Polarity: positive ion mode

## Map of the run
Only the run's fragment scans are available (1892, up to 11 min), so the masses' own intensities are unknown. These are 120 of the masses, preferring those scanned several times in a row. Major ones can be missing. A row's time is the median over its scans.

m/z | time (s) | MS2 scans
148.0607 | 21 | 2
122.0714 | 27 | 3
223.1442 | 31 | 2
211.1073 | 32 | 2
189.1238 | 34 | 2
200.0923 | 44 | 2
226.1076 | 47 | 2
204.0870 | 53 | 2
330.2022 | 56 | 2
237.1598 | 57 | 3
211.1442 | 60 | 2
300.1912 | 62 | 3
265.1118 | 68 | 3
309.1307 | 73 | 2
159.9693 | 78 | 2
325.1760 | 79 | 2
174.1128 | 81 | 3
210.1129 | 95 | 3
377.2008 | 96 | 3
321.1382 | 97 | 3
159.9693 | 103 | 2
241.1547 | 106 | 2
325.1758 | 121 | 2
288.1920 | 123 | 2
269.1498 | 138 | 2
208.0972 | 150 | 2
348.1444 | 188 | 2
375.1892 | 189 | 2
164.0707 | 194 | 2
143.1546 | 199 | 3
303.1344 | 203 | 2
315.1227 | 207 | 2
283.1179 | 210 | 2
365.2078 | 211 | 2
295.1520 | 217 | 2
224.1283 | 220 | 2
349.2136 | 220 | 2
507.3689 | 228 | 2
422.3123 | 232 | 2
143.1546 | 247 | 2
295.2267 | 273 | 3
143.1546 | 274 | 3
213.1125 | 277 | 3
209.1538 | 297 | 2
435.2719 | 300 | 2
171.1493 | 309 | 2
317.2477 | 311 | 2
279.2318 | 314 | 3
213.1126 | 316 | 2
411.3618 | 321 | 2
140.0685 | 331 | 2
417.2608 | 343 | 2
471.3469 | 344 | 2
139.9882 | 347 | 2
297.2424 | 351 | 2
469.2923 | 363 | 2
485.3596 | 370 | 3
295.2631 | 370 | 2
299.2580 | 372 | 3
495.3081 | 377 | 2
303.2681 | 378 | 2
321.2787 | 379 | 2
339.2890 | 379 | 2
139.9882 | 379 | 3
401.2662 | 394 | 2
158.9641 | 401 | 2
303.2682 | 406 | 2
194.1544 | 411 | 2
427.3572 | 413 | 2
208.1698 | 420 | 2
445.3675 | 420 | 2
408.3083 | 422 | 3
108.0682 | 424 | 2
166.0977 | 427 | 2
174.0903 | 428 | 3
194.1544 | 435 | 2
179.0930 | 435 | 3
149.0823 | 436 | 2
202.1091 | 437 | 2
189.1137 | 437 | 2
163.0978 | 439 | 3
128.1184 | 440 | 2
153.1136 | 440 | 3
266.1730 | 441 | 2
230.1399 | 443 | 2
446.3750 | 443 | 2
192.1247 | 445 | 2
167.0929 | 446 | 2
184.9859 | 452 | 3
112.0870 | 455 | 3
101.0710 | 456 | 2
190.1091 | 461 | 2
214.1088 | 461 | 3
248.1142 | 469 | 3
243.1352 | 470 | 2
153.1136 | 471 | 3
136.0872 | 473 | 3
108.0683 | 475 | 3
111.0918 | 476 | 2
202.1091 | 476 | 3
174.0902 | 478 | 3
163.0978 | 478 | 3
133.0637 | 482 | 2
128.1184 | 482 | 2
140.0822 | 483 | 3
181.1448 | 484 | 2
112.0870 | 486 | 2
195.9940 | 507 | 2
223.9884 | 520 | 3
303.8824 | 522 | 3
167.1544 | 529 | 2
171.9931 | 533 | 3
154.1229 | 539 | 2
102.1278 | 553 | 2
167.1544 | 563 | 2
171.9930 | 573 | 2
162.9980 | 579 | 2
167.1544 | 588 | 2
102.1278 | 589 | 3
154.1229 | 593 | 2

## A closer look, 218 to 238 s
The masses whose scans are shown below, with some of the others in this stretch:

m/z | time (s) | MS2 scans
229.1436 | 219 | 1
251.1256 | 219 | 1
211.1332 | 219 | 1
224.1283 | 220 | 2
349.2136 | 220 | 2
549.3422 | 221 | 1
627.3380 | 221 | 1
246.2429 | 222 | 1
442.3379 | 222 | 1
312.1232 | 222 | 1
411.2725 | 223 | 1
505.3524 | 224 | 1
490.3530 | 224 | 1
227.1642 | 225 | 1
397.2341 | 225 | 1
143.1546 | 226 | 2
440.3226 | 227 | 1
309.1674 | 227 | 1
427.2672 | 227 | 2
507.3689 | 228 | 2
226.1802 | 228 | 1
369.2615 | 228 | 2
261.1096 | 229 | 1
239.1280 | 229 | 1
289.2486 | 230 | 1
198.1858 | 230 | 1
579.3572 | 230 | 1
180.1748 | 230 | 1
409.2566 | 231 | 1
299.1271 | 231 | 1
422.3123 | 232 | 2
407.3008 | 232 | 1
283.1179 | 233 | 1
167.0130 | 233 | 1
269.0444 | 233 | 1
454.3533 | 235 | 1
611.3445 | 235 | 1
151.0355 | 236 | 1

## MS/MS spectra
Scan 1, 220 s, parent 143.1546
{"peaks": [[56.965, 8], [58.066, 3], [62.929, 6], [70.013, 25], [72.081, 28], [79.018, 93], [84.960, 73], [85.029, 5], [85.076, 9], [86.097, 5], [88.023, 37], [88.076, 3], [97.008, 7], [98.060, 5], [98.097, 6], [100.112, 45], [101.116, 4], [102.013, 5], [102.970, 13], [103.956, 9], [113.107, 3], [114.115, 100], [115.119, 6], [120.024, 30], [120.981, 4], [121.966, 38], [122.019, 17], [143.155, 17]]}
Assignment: Likely formula C8H18N2 ([M+H]+, ion C8H19N2+). Some main peaks are unassigned, so the spectrum may be mixed.

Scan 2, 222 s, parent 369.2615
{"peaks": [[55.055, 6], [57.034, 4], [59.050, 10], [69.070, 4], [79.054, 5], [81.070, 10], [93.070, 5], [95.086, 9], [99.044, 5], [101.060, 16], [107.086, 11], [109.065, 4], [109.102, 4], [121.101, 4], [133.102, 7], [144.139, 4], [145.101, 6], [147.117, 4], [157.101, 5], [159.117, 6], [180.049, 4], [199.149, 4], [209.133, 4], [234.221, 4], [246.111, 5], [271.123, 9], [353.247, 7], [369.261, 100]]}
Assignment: Low-mass fragments fit 159.117 C12H15+, 157.101 C12H13+, 147.117 C11H15+, 145.101 C11H13+, 144.139 C8H18NO+, 133.102 C10H13+, 121.101 C9H13+, 109.102 C8H13+, 109.065 C7H9O+, 107.086 C8H11+, 101.060 C5H9O2+, 99.044 C5H7O2+, 95.086 C7H11+, 93.070 C7H9+, 81.070 C6H9+, 79.054 C6H7+, 69.070 C5H9+, 59.050 C3H7O+, 57.034 C3H5O+, 55.055 C4H7+. Formula: undetermined. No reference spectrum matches.

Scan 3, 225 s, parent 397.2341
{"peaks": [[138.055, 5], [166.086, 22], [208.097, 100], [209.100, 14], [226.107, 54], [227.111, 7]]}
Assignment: Low-mass fragments fit 166.086 C9H12NO2+. Tentative formulas, best first: C20H33N2O6+, score 0.09. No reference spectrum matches.

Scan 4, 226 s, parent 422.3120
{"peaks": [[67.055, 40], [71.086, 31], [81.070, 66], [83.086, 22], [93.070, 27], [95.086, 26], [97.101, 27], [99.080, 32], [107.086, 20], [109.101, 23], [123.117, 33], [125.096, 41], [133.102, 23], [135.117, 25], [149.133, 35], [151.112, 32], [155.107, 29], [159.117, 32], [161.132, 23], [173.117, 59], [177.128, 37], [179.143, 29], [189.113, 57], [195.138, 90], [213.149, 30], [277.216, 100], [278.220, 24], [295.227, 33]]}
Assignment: Probably MG 18:1;O3, C21H40O7, as [M+NH4]+. Estimated probability 0.84.
Annotated peaks:
  67.055 = C5H7+
  71.086 = C5H11+
  81.070 = C6H9+
  83.086 = C6H11+
  93.070 = C7H9+
  95.086 = C7H11+
  97.101 = C7H13+
  99.080 = C6H11O+
  107.086 = C8H11+
  109.101 = C8H13+
  123.117 = C9H15+
  125.096 = C8H13O+
  133.102 = C10H13+
  135.117 = C10H15+
  149.133 = C11H17+
  151.112 = C10H15O+
  155.107 = C9H15O2+
  159.117 = C12H15+
  161.132 = C12H17+
  173.117 = C9H17O3+
  177.128 = C12H17O+
  179.143 = C12H19O+
  189.113 = C9H17O4+
  195.138 = C12H19O2+
  213.149 = C12H21O3+
  277.216 = C18H29O2+
  295.227 = C18H31O3+

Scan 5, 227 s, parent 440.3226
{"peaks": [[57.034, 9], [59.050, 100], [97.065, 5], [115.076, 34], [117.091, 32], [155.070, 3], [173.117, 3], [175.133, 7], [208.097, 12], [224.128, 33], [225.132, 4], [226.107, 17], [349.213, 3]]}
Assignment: Tentative composition C21H46NO8+. A better scan would help confirm this. Estimated probability 0.86.
Annotated peaks:
  57.034 = C3H5O+
  59.050 = C3H7O+
  97.065 = C6H9O+
  115.076 = C6H11O2+
  117.091 = C6H13O2+
  175.133 = C9H19O3+
  208.097 = C11H14NO3+
  224.128 = C12H18NO3+
  226.107 = C11H16NO4+

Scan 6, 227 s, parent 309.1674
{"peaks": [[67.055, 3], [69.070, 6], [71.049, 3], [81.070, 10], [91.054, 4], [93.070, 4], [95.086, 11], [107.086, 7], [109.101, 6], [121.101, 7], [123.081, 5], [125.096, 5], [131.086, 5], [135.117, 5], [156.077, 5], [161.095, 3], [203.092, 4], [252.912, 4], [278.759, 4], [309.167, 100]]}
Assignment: Tentative composition C15H26NaO5+. This ion alone may not settle the call. Estimated probability 0.72.
Annotated peaks:
  67.055 = C5H7+
  69.070 = C5H9+
  71.049 = C4H7O+
  81.070 = C6H9+
  91.054 = C7H7+
  93.070 = C7H9+
  95.086 = C7H11+
  107.086 = C8H11+
  109.101 = C8H13+
  121.101 = C9H13+
  123.081 = C8H11O+
  125.096 = C8H13O+
  131.086 = C10H11+
  135.117 = C10H15+
  161.095 = C11H13O+
  203.092 = C9H15O5+
  309.167 = precursor

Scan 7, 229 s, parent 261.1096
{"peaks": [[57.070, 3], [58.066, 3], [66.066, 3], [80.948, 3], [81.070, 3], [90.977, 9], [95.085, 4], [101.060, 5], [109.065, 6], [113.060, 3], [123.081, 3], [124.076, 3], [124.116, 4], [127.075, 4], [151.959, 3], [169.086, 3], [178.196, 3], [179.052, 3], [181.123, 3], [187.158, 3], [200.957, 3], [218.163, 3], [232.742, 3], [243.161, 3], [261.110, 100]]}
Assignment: Tentative composition C13H18NaO4+. This ion alone may not settle the call.

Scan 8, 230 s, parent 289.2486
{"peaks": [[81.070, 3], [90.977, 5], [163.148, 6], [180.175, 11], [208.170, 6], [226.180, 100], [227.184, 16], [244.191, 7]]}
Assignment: Tentative composition C15H33N2O3+. Estimated probability 0.61.
Annotated peaks:
  163.148 = C12H19+
  180.175 = C12H22N+
  208.170 = C13H22NO+
  226.180 = C13H24NO2+
  244.191 = C13H26NO3+

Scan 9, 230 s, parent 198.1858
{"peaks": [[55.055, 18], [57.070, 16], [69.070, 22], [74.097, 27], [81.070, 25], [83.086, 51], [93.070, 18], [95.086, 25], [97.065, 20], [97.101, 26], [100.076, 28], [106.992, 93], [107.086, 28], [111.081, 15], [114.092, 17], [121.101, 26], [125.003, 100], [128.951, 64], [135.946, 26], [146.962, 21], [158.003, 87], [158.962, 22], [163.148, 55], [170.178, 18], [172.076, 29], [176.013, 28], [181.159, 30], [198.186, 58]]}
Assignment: Tentative composition C12H24NO+.

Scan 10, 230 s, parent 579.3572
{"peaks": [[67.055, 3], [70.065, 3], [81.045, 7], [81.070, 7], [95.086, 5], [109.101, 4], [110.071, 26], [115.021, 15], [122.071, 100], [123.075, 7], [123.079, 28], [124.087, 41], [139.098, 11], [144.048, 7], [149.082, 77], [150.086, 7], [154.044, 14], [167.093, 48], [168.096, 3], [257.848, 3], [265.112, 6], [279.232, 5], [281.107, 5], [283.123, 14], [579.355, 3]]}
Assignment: Low-mass fragments fit 167.093 C7H11N4O+, 149.082 C7H9N4+, 139.098 C6H11N4+, 124.087 C6H10N3+, 122.071 C6H8N3+, 110.071 C5H8N3+, 95.086 C7H11+, 81.070 C6H9+, 81.045 C4H5N2+. Tentative formulas, best first: C30H51N4O5S+, score 0.38. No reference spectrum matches.

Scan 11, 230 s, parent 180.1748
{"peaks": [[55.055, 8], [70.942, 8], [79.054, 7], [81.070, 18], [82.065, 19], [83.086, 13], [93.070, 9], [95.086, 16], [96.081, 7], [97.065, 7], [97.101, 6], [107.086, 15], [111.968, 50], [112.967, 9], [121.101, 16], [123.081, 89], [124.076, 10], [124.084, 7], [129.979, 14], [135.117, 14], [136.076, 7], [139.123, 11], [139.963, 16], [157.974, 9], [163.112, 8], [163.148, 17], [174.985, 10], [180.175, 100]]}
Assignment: The ion is C12H22N+. May be an in-source fragment.

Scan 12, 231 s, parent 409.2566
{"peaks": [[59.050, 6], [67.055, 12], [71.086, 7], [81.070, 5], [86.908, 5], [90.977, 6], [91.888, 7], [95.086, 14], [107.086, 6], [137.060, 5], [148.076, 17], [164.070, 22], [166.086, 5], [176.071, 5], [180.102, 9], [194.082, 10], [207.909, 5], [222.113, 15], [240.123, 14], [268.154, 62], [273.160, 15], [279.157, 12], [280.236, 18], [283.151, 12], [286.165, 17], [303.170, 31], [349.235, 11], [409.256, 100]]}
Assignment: Tentative composition C21H38NaO6+. A better scan would help confirm this. Some main peaks are unassigned, so the spectrum may be mixed.

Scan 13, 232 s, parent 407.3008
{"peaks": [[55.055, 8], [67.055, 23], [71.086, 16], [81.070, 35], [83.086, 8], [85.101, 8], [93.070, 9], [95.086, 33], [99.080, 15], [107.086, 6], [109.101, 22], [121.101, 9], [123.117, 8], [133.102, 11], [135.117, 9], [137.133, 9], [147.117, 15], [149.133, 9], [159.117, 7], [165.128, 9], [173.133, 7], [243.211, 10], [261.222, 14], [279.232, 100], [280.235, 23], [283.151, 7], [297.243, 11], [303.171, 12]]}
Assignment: Likely formula C21H42O7 ([M+H]+, ion C21H43O7+). Estimated probability 0.75.
Annotated peaks:
  55.055 = C4H7+
  67.055 = C5H7+
  71.086 = C5H11+
  81.070 = C6H9+
  83.086 = C6H11+
  85.101 = C6H13+
  93.070 = C7H9+
  95.086 = C7H11+
  99.080 = C6H11O+
  107.086 = C8H11+
  109.101 = C8H13+
  121.101 = C9H13+
  123.117 = C9H15+
  133.102 = C10H13+
  135.117 = C10H15+
  137.133 = C10H17+
  147.117 = C11H15+
  149.133 = C11H17+
  159.117 = C12H15+
  165.128 = C11H17O+
  173.133 = C13H17+
  243.211 = C18H27+
  261.222 = C18H29O+
  279.232 = C18H31O2+
  297.243 = C18H33O3+

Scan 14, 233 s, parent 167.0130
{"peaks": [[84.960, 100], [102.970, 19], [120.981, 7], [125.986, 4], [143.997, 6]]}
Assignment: Reads as inorganic or metal-containing ion. Estimated probability 0.80.

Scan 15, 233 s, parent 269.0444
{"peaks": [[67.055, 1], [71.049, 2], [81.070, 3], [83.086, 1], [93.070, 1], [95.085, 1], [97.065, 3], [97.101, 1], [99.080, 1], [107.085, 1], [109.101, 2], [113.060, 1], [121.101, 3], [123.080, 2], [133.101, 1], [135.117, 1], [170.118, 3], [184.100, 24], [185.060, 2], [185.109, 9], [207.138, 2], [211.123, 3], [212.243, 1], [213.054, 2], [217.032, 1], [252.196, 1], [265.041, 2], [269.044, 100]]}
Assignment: Low-mass fragments fit 71.049 C4H7O+. Formula: undetermined. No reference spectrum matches.

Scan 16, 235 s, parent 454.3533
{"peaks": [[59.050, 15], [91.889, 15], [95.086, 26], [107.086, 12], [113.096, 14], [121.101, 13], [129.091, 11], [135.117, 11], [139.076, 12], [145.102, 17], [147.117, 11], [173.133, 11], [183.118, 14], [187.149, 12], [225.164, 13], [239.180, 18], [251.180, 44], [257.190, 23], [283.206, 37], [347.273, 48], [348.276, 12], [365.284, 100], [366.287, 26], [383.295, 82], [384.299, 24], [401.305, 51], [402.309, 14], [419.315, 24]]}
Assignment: Likely formula C26H44O5 ([M+NH4]+, ion C26H48NO5+). Estimated probability 0.88. Class: Steroids and steroid derivatives.
Annotated peaks:
  59.050 = C3H7O+
  95.086 = C7H11+
  107.086 = C8H11+
  113.096 = C7H13O+
  121.101 = C9H13+
  129.091 = C7H13O2+
  135.117 = C10H15+
  139.076 = C8H11O2+
  145.102 = C11H13+
  147.117 = C11H15+
  173.133 = C13H17+
  183.118 = C14H15+
  187.149 = C14H19+
  225.164 = C17H21+
  239.180 = C18H23+
  365.284 = C26H37O+
  383.295 = C26H39O2+
  401.305 = C26H41O3+
  419.315 = C26H43O4+

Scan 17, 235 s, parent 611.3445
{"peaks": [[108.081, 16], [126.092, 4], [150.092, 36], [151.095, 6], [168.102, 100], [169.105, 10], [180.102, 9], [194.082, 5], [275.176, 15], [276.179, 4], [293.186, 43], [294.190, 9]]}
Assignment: Tentative composition C33H47N4O7+. Estimated probability 0.85. Class: Tetrapyrroles and derivatives.
Annotated peaks:
  108.081 = C7H10N+
  126.092 = C7H12NO+
  150.092 = C9H12NO+
  168.102 = C9H14NO2+
  180.102 = C10H14NO2+
  194.082 = C10H12NO3+
  275.176 = C16H23N2O2+
  293.186 = C16H25N2O3+

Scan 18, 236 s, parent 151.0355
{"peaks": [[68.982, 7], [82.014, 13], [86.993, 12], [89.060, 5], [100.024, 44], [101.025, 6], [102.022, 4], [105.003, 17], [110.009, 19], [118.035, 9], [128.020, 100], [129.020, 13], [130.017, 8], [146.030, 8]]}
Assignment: Likely magnesium adduct ion: MgC5H7N2O2+. Estimated probability 0.79.

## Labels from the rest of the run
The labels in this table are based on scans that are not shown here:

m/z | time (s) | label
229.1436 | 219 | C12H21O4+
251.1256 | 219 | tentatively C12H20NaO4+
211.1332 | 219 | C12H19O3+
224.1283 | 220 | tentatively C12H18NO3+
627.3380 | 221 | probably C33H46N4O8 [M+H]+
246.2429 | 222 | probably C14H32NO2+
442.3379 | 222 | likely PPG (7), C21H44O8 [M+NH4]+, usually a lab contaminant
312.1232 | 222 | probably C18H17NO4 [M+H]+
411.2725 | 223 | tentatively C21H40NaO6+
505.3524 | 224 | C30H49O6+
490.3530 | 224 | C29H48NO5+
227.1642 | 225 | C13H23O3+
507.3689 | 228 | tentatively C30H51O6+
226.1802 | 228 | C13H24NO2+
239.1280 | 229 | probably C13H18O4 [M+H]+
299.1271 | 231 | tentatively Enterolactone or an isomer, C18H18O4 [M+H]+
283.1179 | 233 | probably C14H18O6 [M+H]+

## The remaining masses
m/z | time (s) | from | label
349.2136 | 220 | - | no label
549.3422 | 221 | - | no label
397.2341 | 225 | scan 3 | no label
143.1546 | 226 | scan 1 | probably C8H18N2 [M+H]+ (the spectrum may be mixed)
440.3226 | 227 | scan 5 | tentatively C21H46NO8+
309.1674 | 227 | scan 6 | tentatively C15H26NaO5+
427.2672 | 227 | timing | probably [M+Na]+ of the molecule that gives 422.3123 (likely MG 18:1;O3)
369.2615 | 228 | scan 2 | no label
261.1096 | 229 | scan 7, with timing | probably [M+Na]+ of the molecule that gives 239.1280 (C13H18O4)
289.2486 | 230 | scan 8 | tentatively C15H33N2O3+
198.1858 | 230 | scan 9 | tentatively C12H24NO+
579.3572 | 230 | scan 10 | no label
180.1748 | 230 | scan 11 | probably C12H22N+
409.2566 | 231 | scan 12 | tentatively C21H38NaO6+ (the spectrum may be mixed)
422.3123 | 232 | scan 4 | likely MG 18:1;O3, C21H40O7 [M+NH4]+
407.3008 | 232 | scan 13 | probably C21H42O7 [M+H]+
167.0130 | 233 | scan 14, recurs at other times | probably an inorganic or metal-containing ion (perhaps background, or a peak's tail)
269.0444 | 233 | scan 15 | no label
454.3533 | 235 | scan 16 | probably C26H44O5 [M+NH4]+
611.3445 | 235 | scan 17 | tentatively C33H47N4O7+
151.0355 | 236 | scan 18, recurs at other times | probably a magnesium adduct ion (perhaps background, or a peak's tail)

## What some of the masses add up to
- At 229 s, 2 masses probably come from one molecule, C13H18O4: 239.1280 [M+H]+ and 261.1096 [M+Na]+.
- At 232 s, 2 masses probably come from one molecule, likely MG 18:1;O3 (C21H40O7): 422.3123 [M+NH4]+ and 427.2672 [M+Na]+.